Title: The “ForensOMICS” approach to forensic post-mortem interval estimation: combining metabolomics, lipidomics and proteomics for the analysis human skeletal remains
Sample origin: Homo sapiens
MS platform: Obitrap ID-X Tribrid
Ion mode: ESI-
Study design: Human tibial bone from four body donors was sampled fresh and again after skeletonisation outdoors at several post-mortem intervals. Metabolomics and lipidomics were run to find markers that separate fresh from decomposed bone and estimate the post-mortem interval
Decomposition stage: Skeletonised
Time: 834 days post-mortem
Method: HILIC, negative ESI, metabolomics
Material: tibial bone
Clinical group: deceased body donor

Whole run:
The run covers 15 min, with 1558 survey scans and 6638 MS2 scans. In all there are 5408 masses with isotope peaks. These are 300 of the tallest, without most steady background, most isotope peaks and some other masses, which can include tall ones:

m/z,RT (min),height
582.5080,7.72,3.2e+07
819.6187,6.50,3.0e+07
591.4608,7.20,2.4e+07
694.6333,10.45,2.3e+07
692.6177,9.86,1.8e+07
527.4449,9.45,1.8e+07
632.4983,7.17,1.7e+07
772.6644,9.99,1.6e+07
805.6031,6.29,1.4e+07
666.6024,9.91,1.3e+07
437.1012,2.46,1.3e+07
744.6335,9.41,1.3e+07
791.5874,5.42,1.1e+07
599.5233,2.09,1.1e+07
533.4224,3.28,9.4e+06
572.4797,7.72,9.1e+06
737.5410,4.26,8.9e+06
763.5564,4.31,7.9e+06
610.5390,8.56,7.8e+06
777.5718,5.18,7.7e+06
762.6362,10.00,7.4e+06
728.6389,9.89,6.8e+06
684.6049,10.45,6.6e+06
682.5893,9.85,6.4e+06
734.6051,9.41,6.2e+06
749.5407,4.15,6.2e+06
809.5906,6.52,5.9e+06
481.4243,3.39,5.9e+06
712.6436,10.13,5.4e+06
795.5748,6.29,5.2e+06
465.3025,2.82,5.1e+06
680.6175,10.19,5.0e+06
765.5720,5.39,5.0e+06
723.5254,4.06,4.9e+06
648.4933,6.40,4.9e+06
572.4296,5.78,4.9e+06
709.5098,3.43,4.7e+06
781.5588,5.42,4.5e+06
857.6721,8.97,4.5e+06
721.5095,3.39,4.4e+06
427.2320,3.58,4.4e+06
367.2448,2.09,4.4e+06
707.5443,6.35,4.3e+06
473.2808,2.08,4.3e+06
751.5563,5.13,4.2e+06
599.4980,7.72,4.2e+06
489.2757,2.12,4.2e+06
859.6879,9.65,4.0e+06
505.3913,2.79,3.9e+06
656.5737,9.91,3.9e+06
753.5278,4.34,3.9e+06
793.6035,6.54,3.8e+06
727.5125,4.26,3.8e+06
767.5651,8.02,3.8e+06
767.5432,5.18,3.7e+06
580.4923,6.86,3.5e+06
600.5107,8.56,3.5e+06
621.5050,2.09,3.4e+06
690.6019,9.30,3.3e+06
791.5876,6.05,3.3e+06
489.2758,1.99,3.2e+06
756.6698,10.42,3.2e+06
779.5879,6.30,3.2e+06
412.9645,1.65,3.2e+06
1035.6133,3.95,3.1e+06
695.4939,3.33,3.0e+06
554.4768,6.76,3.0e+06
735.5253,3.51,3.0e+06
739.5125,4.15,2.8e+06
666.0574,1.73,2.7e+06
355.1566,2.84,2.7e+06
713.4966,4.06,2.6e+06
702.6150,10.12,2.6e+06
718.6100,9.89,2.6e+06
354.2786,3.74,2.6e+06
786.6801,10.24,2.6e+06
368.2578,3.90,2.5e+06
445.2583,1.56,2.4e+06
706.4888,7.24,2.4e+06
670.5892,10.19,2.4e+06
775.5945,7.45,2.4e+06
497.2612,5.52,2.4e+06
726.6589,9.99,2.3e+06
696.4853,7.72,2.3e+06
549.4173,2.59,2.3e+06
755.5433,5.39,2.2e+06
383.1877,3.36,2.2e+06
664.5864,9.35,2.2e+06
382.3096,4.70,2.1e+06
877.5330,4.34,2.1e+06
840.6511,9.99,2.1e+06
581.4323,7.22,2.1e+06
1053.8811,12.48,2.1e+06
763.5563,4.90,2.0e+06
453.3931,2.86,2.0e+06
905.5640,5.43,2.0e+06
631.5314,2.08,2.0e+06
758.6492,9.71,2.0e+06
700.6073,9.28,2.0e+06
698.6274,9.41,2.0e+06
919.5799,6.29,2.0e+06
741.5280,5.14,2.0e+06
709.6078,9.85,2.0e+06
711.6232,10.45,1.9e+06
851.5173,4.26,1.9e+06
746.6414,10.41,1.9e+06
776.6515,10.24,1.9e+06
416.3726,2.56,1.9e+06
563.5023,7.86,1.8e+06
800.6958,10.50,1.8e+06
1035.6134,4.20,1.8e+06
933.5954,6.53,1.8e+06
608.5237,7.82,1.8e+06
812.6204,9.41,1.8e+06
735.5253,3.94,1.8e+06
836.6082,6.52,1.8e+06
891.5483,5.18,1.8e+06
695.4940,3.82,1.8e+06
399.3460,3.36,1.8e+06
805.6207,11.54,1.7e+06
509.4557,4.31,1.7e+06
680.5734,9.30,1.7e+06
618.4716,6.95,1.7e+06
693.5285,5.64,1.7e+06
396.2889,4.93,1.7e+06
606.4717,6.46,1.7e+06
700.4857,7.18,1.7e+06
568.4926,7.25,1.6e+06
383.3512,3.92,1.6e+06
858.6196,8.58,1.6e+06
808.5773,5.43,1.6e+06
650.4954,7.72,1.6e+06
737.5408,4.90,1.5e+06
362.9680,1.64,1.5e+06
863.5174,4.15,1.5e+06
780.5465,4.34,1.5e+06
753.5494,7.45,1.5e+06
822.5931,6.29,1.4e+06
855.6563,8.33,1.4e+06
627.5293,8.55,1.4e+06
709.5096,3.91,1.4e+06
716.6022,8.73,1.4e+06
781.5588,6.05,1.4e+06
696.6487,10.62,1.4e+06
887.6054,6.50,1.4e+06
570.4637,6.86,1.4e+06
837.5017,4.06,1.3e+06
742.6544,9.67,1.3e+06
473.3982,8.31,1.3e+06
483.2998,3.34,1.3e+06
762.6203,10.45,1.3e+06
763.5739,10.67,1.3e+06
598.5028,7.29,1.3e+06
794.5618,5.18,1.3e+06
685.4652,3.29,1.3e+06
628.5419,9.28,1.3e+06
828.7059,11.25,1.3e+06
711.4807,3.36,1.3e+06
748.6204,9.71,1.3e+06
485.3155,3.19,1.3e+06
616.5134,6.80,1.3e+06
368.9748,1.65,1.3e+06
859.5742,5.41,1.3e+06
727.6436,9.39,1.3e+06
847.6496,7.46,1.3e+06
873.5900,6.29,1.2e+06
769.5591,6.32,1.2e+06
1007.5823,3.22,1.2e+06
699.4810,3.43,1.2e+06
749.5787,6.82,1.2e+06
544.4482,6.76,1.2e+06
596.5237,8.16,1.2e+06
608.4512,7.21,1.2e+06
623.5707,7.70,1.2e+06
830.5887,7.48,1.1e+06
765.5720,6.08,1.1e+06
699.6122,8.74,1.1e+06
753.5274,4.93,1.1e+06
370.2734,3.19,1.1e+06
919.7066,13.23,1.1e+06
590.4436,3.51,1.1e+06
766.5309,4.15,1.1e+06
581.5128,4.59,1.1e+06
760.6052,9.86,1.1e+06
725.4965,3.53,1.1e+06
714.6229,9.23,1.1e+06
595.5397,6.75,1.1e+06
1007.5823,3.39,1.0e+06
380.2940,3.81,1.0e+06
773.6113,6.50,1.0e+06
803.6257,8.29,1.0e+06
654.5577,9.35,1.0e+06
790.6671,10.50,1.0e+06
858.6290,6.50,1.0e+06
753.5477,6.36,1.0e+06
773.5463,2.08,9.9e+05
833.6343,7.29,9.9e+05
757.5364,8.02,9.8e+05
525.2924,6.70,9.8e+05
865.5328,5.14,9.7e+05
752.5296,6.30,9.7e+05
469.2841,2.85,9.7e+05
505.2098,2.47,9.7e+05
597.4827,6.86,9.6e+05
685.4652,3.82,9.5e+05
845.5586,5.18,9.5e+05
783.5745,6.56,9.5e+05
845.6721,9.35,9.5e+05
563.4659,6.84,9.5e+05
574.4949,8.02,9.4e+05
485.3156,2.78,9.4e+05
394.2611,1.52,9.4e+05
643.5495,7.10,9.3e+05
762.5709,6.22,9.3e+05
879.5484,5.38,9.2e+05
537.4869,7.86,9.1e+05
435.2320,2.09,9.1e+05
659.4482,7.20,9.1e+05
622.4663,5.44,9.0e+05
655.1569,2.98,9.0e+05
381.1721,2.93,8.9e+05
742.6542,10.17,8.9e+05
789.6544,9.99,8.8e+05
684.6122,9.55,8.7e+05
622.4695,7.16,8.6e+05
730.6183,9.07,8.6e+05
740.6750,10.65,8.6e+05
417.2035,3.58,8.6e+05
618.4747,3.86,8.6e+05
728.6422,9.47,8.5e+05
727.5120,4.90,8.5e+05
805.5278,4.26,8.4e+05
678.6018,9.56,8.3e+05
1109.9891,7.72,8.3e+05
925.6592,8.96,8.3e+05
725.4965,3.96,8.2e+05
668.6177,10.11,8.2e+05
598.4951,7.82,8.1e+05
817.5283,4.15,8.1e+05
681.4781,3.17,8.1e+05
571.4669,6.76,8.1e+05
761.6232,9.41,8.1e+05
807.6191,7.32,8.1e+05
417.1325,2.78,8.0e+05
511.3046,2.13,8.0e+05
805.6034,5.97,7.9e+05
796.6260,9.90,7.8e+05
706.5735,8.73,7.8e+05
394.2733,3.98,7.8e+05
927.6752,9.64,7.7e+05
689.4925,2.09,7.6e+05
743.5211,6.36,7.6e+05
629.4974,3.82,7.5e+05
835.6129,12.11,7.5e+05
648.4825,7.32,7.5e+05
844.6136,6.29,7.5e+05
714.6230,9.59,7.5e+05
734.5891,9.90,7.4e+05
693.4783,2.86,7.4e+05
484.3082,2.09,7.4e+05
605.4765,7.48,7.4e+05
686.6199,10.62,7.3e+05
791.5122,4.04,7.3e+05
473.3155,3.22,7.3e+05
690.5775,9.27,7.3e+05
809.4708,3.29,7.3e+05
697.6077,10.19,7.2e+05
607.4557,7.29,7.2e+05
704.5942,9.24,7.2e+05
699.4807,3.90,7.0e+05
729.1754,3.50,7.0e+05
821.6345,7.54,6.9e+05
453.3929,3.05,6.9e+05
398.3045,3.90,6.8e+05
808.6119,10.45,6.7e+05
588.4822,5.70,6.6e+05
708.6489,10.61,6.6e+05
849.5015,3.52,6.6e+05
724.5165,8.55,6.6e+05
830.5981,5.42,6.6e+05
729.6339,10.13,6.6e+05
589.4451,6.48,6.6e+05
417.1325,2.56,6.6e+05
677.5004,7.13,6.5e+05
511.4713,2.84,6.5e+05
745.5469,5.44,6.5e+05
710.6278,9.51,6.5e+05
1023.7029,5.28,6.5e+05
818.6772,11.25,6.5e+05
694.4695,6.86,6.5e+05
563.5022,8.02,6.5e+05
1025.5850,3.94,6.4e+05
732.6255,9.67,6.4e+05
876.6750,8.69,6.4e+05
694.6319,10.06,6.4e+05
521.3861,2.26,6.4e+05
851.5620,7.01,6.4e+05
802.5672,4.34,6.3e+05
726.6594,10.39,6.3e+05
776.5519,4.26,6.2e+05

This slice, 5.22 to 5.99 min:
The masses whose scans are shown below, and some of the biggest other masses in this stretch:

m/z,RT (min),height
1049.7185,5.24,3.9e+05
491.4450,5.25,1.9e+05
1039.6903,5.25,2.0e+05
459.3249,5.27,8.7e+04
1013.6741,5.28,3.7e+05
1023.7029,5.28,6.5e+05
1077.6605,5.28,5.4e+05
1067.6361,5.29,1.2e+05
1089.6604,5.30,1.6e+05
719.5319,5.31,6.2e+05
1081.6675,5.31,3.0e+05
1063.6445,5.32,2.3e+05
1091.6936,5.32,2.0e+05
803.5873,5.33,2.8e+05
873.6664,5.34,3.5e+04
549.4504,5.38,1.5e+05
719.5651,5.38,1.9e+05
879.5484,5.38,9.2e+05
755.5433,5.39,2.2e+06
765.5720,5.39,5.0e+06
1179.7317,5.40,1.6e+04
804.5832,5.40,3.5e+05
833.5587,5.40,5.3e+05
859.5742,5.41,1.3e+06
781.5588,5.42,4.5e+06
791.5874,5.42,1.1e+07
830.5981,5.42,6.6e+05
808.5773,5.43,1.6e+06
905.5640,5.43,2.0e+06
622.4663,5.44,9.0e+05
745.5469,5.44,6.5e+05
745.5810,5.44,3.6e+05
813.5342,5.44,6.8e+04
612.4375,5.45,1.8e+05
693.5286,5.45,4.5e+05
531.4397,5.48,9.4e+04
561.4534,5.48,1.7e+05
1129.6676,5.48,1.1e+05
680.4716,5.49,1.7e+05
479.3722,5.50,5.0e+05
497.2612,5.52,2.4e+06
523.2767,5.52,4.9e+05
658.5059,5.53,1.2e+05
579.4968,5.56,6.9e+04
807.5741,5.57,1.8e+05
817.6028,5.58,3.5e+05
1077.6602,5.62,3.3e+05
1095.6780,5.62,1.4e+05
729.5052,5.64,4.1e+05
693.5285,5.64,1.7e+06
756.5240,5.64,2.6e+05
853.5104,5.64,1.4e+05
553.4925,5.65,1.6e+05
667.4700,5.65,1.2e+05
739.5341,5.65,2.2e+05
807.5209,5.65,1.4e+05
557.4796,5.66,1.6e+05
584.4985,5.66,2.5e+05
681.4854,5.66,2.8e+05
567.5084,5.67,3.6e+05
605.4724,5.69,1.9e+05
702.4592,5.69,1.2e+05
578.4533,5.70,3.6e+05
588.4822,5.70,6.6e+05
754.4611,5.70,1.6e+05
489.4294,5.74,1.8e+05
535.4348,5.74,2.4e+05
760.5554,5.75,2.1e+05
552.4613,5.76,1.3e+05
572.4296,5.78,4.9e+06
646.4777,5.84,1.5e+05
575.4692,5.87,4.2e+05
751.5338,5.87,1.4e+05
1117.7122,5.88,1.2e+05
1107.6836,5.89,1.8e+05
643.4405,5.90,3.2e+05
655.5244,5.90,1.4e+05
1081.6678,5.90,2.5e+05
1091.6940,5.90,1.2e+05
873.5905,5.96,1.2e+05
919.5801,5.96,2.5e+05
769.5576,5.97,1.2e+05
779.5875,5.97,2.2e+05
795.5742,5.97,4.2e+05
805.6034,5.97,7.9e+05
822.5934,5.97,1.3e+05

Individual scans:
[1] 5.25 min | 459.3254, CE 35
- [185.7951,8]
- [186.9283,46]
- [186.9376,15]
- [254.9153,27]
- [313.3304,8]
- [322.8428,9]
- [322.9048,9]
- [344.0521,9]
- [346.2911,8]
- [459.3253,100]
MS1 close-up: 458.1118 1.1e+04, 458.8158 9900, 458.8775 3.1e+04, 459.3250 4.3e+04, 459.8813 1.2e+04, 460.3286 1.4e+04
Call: Tentative composition C32H43O2-. Another ion of the same compound would help confirm this. The spectrum may be mixed.

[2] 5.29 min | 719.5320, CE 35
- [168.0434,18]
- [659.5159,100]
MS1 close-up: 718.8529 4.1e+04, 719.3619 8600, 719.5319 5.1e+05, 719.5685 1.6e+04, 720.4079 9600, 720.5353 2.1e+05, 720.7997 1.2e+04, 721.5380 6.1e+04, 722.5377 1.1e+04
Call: Tentative composition C38H76N2O8P-.

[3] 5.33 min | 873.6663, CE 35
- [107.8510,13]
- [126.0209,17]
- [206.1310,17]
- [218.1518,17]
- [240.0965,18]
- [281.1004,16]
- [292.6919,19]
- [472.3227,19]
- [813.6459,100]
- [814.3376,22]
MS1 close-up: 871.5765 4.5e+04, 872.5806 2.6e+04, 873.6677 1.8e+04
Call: Probably SM 42:2;O3, C47H93N2O7P, as [M+HCOO]-. This scan alone may not settle the call. (p = 0.77).
Fragment ions:
813.6459 C46H90N2O7P-

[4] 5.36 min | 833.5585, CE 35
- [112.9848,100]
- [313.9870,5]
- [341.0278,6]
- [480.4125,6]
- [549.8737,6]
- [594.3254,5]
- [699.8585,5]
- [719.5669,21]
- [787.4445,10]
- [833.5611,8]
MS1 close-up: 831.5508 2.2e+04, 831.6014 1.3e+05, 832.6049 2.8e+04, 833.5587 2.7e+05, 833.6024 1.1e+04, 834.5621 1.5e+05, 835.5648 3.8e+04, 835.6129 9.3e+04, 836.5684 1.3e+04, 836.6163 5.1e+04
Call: Tentative composition C43H78N4NaO10-. Another ion of the same compound would help confirm this. (p = 0.70).
Fragment ions:
112.9848 C2H2NaO4-
833.5611 C43H78N4NaO10- precursor

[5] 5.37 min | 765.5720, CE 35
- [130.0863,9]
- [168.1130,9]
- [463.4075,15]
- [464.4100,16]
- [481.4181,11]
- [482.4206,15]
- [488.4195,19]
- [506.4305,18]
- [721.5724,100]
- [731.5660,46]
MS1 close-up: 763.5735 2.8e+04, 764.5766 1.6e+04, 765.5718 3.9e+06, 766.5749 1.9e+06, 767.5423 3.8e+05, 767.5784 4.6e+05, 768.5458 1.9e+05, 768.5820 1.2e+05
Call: Tentative composition C42H77N4O8-. This scan alone may not settle the call.

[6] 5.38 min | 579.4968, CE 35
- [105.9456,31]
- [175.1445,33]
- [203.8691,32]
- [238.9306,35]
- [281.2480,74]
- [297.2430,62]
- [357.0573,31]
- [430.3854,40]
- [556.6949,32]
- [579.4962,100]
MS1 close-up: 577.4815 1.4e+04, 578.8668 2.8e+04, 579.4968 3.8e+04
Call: Tentative composition C36H67O5-. Some main peaks are unassigned, so the spectrum may be mixed.

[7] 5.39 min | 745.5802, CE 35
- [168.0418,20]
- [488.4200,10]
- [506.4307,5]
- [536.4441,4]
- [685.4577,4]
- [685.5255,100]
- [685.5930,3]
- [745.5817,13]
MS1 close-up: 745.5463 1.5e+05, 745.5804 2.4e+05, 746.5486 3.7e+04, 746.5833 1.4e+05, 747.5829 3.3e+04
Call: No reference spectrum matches. Ranked ion formulas (unconfirmed): C41H82N2O7P- 0.08.

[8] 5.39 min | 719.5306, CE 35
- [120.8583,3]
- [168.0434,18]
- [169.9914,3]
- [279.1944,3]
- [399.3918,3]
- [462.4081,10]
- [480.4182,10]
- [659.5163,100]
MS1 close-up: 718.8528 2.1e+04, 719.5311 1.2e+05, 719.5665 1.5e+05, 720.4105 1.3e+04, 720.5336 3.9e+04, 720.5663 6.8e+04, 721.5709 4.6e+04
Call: Tentative composition C38H76N2O8P-. This scan alone may not settle the call. The spectrum may be mixed.

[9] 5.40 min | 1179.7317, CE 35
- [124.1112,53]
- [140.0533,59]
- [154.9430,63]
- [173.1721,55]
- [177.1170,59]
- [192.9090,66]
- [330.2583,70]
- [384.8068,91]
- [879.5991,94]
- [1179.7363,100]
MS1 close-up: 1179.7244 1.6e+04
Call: Tentative composition C59H107N2O21-. This scan alone may not settle the call. Some main peaks are unassigned, so the spectrum may be mixed.

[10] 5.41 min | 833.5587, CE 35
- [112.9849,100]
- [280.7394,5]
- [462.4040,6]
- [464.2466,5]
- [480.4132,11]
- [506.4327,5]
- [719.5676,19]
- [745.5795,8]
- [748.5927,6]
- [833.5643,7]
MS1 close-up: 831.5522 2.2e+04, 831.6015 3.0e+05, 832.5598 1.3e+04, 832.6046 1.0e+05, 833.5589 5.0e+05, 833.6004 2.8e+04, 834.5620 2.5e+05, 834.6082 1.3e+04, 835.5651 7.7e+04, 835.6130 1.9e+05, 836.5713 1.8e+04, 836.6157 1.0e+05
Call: Comes out with scan 5, and together they fit one molecule, C41H76N4O6, as [M+HCOO]- there and [M+HCOO+HCOONa]- here. The ion is then C43H78N4NaO10-.
Fragment ions:
112.9849 C2H2NaO4-
833.5643 C43H78N4NaO10- precursor

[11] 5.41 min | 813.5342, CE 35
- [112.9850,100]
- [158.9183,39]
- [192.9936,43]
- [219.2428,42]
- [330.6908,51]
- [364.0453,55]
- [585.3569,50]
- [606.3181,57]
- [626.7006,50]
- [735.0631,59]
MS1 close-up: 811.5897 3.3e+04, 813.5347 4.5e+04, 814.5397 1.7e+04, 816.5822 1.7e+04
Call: Tentative composition C41H79N2NaO10P-. Another ion of the same compound would help confirm this.

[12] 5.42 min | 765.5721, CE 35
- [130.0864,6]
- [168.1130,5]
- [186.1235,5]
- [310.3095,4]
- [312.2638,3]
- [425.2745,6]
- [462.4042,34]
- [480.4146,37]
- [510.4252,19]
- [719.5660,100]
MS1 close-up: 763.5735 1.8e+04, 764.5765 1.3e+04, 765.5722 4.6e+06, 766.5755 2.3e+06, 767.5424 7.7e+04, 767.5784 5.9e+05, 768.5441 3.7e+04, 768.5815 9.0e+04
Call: Tentative composition C42H77N4O8-. (p = 0.71).
Fragment ions:
130.0864 C6H12NO2-
168.1130 C8H14N3O-
186.1235 C8H16N3O2-
425.2745 C21H37N4O5-
462.4042 C28H52N3O2-
719.5660 C41H75N4O6-

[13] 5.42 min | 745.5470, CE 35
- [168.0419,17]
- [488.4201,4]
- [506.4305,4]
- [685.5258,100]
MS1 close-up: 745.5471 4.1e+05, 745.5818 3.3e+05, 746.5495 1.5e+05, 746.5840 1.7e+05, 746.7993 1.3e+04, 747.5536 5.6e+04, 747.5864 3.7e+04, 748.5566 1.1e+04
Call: sphingomyelin; SM 34:2;O2; C39H77N2O6P; [M+HCOO]-.
Fragment ions:
168.0419 C4H11NO4P-
506.4305 C28H61NO4P-
685.5258 C38H74N2O6P-

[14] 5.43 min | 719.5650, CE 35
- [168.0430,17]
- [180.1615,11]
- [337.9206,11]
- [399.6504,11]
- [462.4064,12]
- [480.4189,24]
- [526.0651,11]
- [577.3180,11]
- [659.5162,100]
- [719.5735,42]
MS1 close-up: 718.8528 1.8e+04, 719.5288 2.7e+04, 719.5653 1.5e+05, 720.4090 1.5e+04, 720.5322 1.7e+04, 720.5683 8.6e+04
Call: Elutes with scan 4, which has this ion among its fragments, so it may be a piece broken off in the ion source. Going by this scan only: Tentative composition C41H75N4O6-. Another ion of the same compound would help confirm this. (p = 0.68).
Fragment ions:
462.4064 C28H52N3O2-
719.5735 C41H75N4O6- precursor

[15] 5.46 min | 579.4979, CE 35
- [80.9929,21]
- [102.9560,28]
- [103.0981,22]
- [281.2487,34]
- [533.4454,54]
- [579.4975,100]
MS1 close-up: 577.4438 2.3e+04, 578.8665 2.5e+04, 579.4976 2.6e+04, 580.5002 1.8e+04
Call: Tentative composition C36H67O5-.

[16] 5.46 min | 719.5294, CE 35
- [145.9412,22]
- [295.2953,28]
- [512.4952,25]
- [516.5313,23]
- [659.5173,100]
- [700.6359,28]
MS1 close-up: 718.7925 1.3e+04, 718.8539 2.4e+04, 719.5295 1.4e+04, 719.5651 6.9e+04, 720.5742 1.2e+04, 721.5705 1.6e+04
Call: Tentative composition C38H76N2O8P-. This scan alone may not settle the call. The spectrum may be mixed.

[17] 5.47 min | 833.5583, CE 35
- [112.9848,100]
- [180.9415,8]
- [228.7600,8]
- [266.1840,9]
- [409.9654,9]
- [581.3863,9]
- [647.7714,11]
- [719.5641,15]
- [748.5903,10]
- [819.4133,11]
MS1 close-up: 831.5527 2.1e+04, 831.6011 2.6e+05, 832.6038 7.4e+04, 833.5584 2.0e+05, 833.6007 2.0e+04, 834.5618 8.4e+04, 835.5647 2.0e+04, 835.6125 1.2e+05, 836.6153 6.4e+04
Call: Elutes with scan 5, and together they fit one molecule, C41H76N4O6, as [M+HCOO]- there and [M+HCOO+HCOONa]- here. The ion is then C43H78N4NaO10-.
Fragment ions:
112.9848 C2H2NaO4-

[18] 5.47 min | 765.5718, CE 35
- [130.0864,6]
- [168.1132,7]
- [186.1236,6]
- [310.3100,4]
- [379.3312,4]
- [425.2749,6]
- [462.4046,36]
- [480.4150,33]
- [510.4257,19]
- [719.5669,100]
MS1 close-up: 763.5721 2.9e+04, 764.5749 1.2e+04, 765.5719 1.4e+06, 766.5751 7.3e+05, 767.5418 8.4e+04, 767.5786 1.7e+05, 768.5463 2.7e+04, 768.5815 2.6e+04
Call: Tentative composition C42H77N4O8-. (p = 0.71).
Fragment ions:
130.0864 C6H12NO2-
168.1132 C8H14N3O-
186.1236 C8H16N3O2-
310.3100 C20H40NO-
425.2749 C21H37N4O5-
462.4046 C28H52N3O2-
719.5669 C41H75N4O6-

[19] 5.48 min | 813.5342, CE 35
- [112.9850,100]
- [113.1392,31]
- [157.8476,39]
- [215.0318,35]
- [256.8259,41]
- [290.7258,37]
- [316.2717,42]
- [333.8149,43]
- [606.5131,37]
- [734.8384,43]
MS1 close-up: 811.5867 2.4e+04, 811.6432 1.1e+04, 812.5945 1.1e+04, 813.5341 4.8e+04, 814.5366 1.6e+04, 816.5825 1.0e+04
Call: Appears at about the same time as scan 13, and together they fit one molecule, C39H77N2O6P, as [M+HCOO]- there and [M+HCOO+HCOONa]- here. So this ion is probably C41H79N2NaO10P-.

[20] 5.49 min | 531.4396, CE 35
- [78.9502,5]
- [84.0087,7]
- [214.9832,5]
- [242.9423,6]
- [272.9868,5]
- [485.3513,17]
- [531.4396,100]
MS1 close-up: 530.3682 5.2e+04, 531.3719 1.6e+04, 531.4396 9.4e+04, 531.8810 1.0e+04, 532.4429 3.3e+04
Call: The ion is C34H59O4-. This scan alone may not settle the call.

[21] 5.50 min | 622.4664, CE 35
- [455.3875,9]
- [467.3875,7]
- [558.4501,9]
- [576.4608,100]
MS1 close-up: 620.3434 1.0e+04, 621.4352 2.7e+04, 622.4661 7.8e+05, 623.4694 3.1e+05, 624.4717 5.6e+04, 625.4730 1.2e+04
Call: The ion is C36H64NO7-. (p = 0.99).
Fragment ions:
455.3875 C31H51O2-
558.4501 C35H60NO4-
576.4608 C35H62NO5-

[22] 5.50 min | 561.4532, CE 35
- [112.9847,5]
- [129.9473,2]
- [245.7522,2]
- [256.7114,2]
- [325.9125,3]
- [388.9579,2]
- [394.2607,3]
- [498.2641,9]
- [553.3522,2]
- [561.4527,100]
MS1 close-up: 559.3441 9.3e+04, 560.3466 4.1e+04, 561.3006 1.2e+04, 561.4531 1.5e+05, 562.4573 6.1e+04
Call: Tentative composition C35H61O5-. Another ion of the same compound would help confirm this.

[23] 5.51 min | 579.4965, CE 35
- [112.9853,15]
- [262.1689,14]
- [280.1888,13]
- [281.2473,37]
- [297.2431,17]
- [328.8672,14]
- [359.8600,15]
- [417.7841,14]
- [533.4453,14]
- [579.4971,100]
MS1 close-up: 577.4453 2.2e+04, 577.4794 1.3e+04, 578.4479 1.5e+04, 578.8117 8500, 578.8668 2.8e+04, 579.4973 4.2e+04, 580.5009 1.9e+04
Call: Tentative composition C36H67O5-. This scan alone may not settle the call. Some main peaks are unassigned, so the spectrum may be mixed.

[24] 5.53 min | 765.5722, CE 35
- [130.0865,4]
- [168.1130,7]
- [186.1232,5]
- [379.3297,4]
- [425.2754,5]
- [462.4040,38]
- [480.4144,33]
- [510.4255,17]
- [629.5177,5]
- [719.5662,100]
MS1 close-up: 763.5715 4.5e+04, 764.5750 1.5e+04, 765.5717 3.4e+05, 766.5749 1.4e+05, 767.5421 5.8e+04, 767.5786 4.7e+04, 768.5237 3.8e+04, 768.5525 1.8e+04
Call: Tentative composition C42H77N4O8-. (p = 0.71).
Fragment ions:
130.0865 C6H12NO2-
168.1130 C8H14N3O-
186.1232 C8H16N3O2-
425.2754 C21H37N4O5-
462.4040 C28H52N3O2-
480.4144 C28H54N3O3-
719.5662 C41H75N4O6-

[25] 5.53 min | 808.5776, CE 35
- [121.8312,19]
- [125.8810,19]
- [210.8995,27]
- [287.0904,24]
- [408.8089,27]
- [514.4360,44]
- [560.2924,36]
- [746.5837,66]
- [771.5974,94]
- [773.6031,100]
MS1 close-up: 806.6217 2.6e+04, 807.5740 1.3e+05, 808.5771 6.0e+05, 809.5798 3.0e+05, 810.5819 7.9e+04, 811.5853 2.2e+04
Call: Tentative composition C42H83NO11P-. This scan alone may not settle the call. Some main peaks are unassigned, so the spectrum may be mixed.

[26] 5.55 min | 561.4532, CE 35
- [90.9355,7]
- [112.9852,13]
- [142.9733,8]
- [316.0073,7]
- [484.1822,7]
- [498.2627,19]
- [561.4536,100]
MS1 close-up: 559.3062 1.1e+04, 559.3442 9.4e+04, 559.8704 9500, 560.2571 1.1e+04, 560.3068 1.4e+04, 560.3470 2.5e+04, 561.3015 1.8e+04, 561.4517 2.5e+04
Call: Tentative composition C35H61O5-. Another ion of the same compound would help confirm this.

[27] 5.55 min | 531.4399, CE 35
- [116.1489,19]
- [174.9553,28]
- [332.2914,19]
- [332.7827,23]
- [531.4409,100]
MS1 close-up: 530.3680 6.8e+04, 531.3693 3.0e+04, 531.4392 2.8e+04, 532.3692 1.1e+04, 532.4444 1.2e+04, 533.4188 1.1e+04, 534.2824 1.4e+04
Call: Tentative composition C34H59O4-. This scan alone may not settle the call. The spectrum may be mixed.

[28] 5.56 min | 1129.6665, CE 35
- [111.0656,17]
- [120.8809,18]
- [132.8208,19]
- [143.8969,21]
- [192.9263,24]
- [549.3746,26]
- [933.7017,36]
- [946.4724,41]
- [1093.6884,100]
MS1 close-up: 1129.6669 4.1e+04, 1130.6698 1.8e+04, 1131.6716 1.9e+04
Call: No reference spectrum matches. Formula: undetermined. Neutral losses: HCl to 1093.6884.

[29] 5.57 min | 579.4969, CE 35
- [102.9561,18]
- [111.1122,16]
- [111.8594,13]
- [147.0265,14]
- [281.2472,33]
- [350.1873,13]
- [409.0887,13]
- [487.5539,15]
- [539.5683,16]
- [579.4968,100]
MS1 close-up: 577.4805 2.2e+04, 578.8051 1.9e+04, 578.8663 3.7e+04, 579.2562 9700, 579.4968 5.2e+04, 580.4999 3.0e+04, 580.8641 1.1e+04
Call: Tentative composition C36H67O5-. This scan alone may not settle the call.

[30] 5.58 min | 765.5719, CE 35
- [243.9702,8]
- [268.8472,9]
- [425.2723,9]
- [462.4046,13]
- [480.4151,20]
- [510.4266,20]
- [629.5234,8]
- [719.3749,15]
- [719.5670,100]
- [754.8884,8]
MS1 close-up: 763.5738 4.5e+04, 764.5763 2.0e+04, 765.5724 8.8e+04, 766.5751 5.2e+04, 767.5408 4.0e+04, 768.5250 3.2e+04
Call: Tentative composition C42H77N4O8-. (p = 0.71).
Fragment ions:
462.4046 C28H52N3O2-
719.5670 C41H75N4O6-

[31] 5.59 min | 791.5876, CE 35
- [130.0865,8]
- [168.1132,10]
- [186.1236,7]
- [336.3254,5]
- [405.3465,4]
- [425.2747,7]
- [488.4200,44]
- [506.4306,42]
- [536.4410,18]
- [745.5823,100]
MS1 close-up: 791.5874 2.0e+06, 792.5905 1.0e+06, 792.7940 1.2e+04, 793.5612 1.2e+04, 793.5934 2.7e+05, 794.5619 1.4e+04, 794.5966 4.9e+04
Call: Tentative composition C42H84N2O9P-. This scan alone may not settle the call. (p = 0.73).
Fragment ions:
130.0865 C6H12NO2-
336.3254 C22H42NO-
488.4200 C28H59NO3P-
506.4306 C28H61NO4P-
536.4410 C29H63NO5P-
745.5823 C41H82N2O7P-

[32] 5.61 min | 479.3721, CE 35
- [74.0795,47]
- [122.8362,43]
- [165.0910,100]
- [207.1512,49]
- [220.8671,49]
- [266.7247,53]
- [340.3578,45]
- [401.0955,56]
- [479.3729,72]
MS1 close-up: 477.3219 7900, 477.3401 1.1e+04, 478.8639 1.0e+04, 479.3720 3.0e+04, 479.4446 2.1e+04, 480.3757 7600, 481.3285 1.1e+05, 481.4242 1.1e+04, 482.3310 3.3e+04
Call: The ion is C29H51O5-. This scan alone may not settle the call. The spectrum may be mixed.

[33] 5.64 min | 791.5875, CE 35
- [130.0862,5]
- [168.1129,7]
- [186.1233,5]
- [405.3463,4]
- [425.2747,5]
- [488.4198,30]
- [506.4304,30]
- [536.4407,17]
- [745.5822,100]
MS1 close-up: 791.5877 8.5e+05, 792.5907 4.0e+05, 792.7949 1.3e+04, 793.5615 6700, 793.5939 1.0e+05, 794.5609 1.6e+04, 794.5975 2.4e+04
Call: Tentative composition C42H84N2O9P-. This scan alone may not settle the call. (p = 0.73).
Fragment ions:
130.0862 C6H12NO2-
488.4198 C28H59NO3P-
506.4304 C28H61NO4P-
536.4407 C29H63NO5P-
745.5822 C41H82N2O7P-

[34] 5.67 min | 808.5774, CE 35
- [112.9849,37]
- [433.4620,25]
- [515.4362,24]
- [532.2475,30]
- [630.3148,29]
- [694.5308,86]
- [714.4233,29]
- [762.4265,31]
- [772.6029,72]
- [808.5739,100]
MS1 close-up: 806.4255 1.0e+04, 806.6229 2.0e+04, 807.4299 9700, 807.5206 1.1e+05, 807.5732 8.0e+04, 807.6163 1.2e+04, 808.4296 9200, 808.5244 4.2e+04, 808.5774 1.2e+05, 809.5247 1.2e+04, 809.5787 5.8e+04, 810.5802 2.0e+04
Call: Appears at about the same time as scan 31, and together they fit one molecule, C41H83N2O7P, as [M+HCOO]- there and [M+NO3]- here. Without that clue: Tentative composition C42H83NO11P-. This scan alone may not settle the call. Some main peaks are unassigned, so the spectrum may be mixed.

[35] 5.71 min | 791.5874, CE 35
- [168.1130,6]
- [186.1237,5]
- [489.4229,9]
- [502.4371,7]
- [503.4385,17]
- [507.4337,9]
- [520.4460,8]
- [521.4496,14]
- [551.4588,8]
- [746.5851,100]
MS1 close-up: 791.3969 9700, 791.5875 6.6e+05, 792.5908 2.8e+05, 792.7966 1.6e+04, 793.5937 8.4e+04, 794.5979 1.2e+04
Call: Tentative composition C42H84N2O9P-. This scan alone may not settle the call.

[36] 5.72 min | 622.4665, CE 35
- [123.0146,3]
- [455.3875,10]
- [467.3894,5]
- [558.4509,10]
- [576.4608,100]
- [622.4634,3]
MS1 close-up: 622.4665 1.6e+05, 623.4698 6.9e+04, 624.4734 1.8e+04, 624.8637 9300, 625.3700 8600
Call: The ion is C36H64NO7-. (p = 0.99).
Fragment ions:
455.3875 C31H51O2-
558.4509 C35H60NO4-
576.4608 C35H62NO5-
622.4634 C36H64NO7- precursor

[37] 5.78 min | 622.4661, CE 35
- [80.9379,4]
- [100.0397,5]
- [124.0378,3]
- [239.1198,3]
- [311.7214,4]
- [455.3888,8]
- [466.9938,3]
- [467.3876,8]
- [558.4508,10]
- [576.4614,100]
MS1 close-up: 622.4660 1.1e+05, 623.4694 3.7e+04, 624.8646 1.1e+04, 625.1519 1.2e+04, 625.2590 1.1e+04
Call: The ion is C36H64NO7-. (p = 0.99).
Fragment ions:
100.0397 C4H6NO2-
455.3888 C31H51O2-
558.4508 C35H60NO4-
576.4614 C35H62NO5-

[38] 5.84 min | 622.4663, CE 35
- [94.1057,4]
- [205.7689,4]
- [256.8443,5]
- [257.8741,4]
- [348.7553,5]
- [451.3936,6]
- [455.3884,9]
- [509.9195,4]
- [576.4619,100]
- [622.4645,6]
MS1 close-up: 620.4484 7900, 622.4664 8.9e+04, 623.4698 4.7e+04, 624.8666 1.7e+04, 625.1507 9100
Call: Tentative composition C36H64NO7-. This scan alone may not settle the call. (p = 0.70).
Fragment ions:
455.3884 C31H51O2-
576.4619 C35H62NO5-
622.4645 C36H64NO7- precursor

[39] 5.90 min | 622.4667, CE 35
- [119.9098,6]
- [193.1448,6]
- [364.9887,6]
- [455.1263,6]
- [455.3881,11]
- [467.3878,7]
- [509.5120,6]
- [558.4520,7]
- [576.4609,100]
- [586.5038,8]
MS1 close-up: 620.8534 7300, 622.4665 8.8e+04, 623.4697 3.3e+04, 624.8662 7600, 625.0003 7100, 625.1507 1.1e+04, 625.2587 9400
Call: Tentative composition C36H64NO7-. This scan alone may not settle the call. (p = 0.70).
Fragment ions:
193.1448 C9H21O4-
455.3881 C31H51O2-
558.4520 C35H60NO4-
576.4609 C35H62NO5-

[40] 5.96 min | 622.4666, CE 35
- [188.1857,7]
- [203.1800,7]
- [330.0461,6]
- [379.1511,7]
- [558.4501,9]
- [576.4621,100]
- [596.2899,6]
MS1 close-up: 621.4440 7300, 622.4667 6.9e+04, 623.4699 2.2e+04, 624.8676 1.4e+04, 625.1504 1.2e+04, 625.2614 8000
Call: Tentative composition C36H64NO7-. (p = 0.75).
Fragment ions:
203.1800 C15H23-
558.4501 C35H60NO4-
576.4621 C35H62NO5-

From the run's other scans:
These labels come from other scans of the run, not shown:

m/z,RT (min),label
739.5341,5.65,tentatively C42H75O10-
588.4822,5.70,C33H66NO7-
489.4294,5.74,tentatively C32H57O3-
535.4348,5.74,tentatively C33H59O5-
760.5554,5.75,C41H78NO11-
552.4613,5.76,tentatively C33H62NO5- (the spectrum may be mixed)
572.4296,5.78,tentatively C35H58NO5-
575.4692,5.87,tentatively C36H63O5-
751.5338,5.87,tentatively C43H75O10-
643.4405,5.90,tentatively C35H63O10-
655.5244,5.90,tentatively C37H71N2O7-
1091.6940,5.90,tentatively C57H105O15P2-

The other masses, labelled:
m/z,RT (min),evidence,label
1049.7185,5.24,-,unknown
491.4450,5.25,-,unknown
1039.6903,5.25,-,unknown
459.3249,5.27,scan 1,tentatively C32H43O2- (the spectrum may be mixed)
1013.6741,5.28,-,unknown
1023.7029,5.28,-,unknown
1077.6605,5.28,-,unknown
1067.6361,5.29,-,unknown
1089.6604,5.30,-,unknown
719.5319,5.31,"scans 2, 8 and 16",tentatively C38H76N2O8P-
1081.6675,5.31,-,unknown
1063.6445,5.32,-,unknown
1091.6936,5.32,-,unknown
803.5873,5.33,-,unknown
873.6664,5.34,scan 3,"likely SM 42:2;O3, C47H93N2O7P [M+HCOO]-"
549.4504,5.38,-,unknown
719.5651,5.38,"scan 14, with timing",probably [M-H]- of the molecule that gives 765.5720 (tentatively C41H76N4O6)
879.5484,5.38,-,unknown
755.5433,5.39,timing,probably [M+Cl]- of the molecule that gives 765.5720 (tentatively C41H76N4O6)
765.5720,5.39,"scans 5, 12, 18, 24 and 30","tentatively C42H77N4O8-, which with 719.5651, 755.5433 and 833.5587 fits [M+HCOO]- of C41H76N4O6"
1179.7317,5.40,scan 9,tentatively C59H107N2O21- (the spectrum may be mixed)
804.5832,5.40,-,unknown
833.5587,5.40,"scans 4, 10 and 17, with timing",probably [M+HCOO+HCOONa]- of the molecule that gives 765.5720 (tentatively C41H76N4O6)
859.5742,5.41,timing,probably [M+HCOO+HCOONa]- of the molecule that gives 791.5874 (tentatively C41H83N2O7P)
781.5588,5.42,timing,probably [M+Cl]- of the molecule that gives 791.5874 (tentatively C41H83N2O7P)
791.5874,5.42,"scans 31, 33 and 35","tentatively C42H84N2O9P-, which with 745.5810, 781.5588 and 859.5742 fits [M+HCOO]- of C41H83N2O7P"
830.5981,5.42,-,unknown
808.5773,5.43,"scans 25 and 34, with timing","tentatively C42H83NO11P- (the spectrum may be mixed), though it may just be [M+NO3]- of the molecule that gives 791.5874 (tentatively C41H83N2O7P)"
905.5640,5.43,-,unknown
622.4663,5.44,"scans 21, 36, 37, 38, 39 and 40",C36H64NO7-
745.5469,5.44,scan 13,"SM 34:2;O2, C39H77N2O6P [M+HCOO]-"
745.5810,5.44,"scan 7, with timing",probably [M-H]- of the molecule that gives 791.5874 (tentatively C41H83N2O7P)
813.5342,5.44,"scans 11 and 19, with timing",probably [M+HCOO+HCOONa]- of the molecule that gives 745.5469 (SM 34:2;O2)
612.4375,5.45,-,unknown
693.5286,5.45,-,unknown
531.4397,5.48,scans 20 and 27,probably C34H59O4-
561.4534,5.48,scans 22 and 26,tentatively C35H61O5-
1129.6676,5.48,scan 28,unknown
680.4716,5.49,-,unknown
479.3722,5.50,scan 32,probably C29H51O5- (the spectrum may be mixed)
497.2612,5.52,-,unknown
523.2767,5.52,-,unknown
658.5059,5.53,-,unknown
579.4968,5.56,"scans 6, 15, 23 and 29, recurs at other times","tentatively C36H67O5- (the spectrum may be mixed) (perhaps background, or a peak's tail)"
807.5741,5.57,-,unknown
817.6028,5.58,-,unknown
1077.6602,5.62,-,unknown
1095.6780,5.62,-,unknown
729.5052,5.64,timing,probably [M+Cl]- of the molecule that gives 739.5341 (tentatively C41H74O8)
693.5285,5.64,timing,probably [M-H]- of the molecule that gives 739.5341 (tentatively C41H74O8)
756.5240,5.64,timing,probably [M+NO3]- of the molecule that gives 739.5341 (tentatively C41H74O8)
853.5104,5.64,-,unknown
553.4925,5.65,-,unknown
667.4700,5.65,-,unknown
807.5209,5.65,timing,probably [M+HCOO+HCOONa]- of the molecule that gives 739.5341 (tentatively C41H74O8)
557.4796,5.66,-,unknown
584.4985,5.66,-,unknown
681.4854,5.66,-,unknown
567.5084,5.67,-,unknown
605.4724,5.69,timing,probably [M+NO3]- of the molecule that gives 588.4822 (C32H65NO5)
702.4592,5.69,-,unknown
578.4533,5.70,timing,probably [M+Cl]- of the molecule that gives 588.4822 (C32H65NO5)
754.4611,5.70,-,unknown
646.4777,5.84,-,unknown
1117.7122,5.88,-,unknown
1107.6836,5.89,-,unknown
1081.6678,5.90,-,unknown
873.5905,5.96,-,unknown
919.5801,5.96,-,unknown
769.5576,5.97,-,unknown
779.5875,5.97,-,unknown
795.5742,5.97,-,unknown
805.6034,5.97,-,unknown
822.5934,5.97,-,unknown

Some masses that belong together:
- At 5.39 min, 4 masses probably come from one molecule, C41H76N4O6: 765.5720 [M+HCOO]-, 719.5651 [M-H]-, 755.5433 [M+Cl]- and 833.5587 [M+HCOO+HCOONa]-.
- At 5.42 min, 4 masses probably come from one molecule, C41H83N2O7P: 791.5874 [M+HCOO]-, 745.5810 [M-H]-, 781.5588 [M+Cl]- and 859.5742 [M+HCOO+HCOONa]-.
- At 5.44 min, 2 masses probably come from one molecule, SM 34:2;O2 (C39H77N2O6P): 745.5469 [M+HCOO]- and 813.5342 [M+HCOO+HCOONa]-.
- At 5.65 min, 5 masses probably come from one molecule, C41H74O8: 739.5341 [M+HCOO]-, 693.5285 [M-H]-, 729.5052 [M+Cl]-, 756.5240 [M+NO3]- and 807.5209 [M+HCOO+HCOONa]-.
- At 5.70 min, 3 masses probably come from one molecule, C32H65NO5: 588.4822 [M+HCOO]-, 578.4533 [M+Cl]- and 605.4724 [M+NO3]-.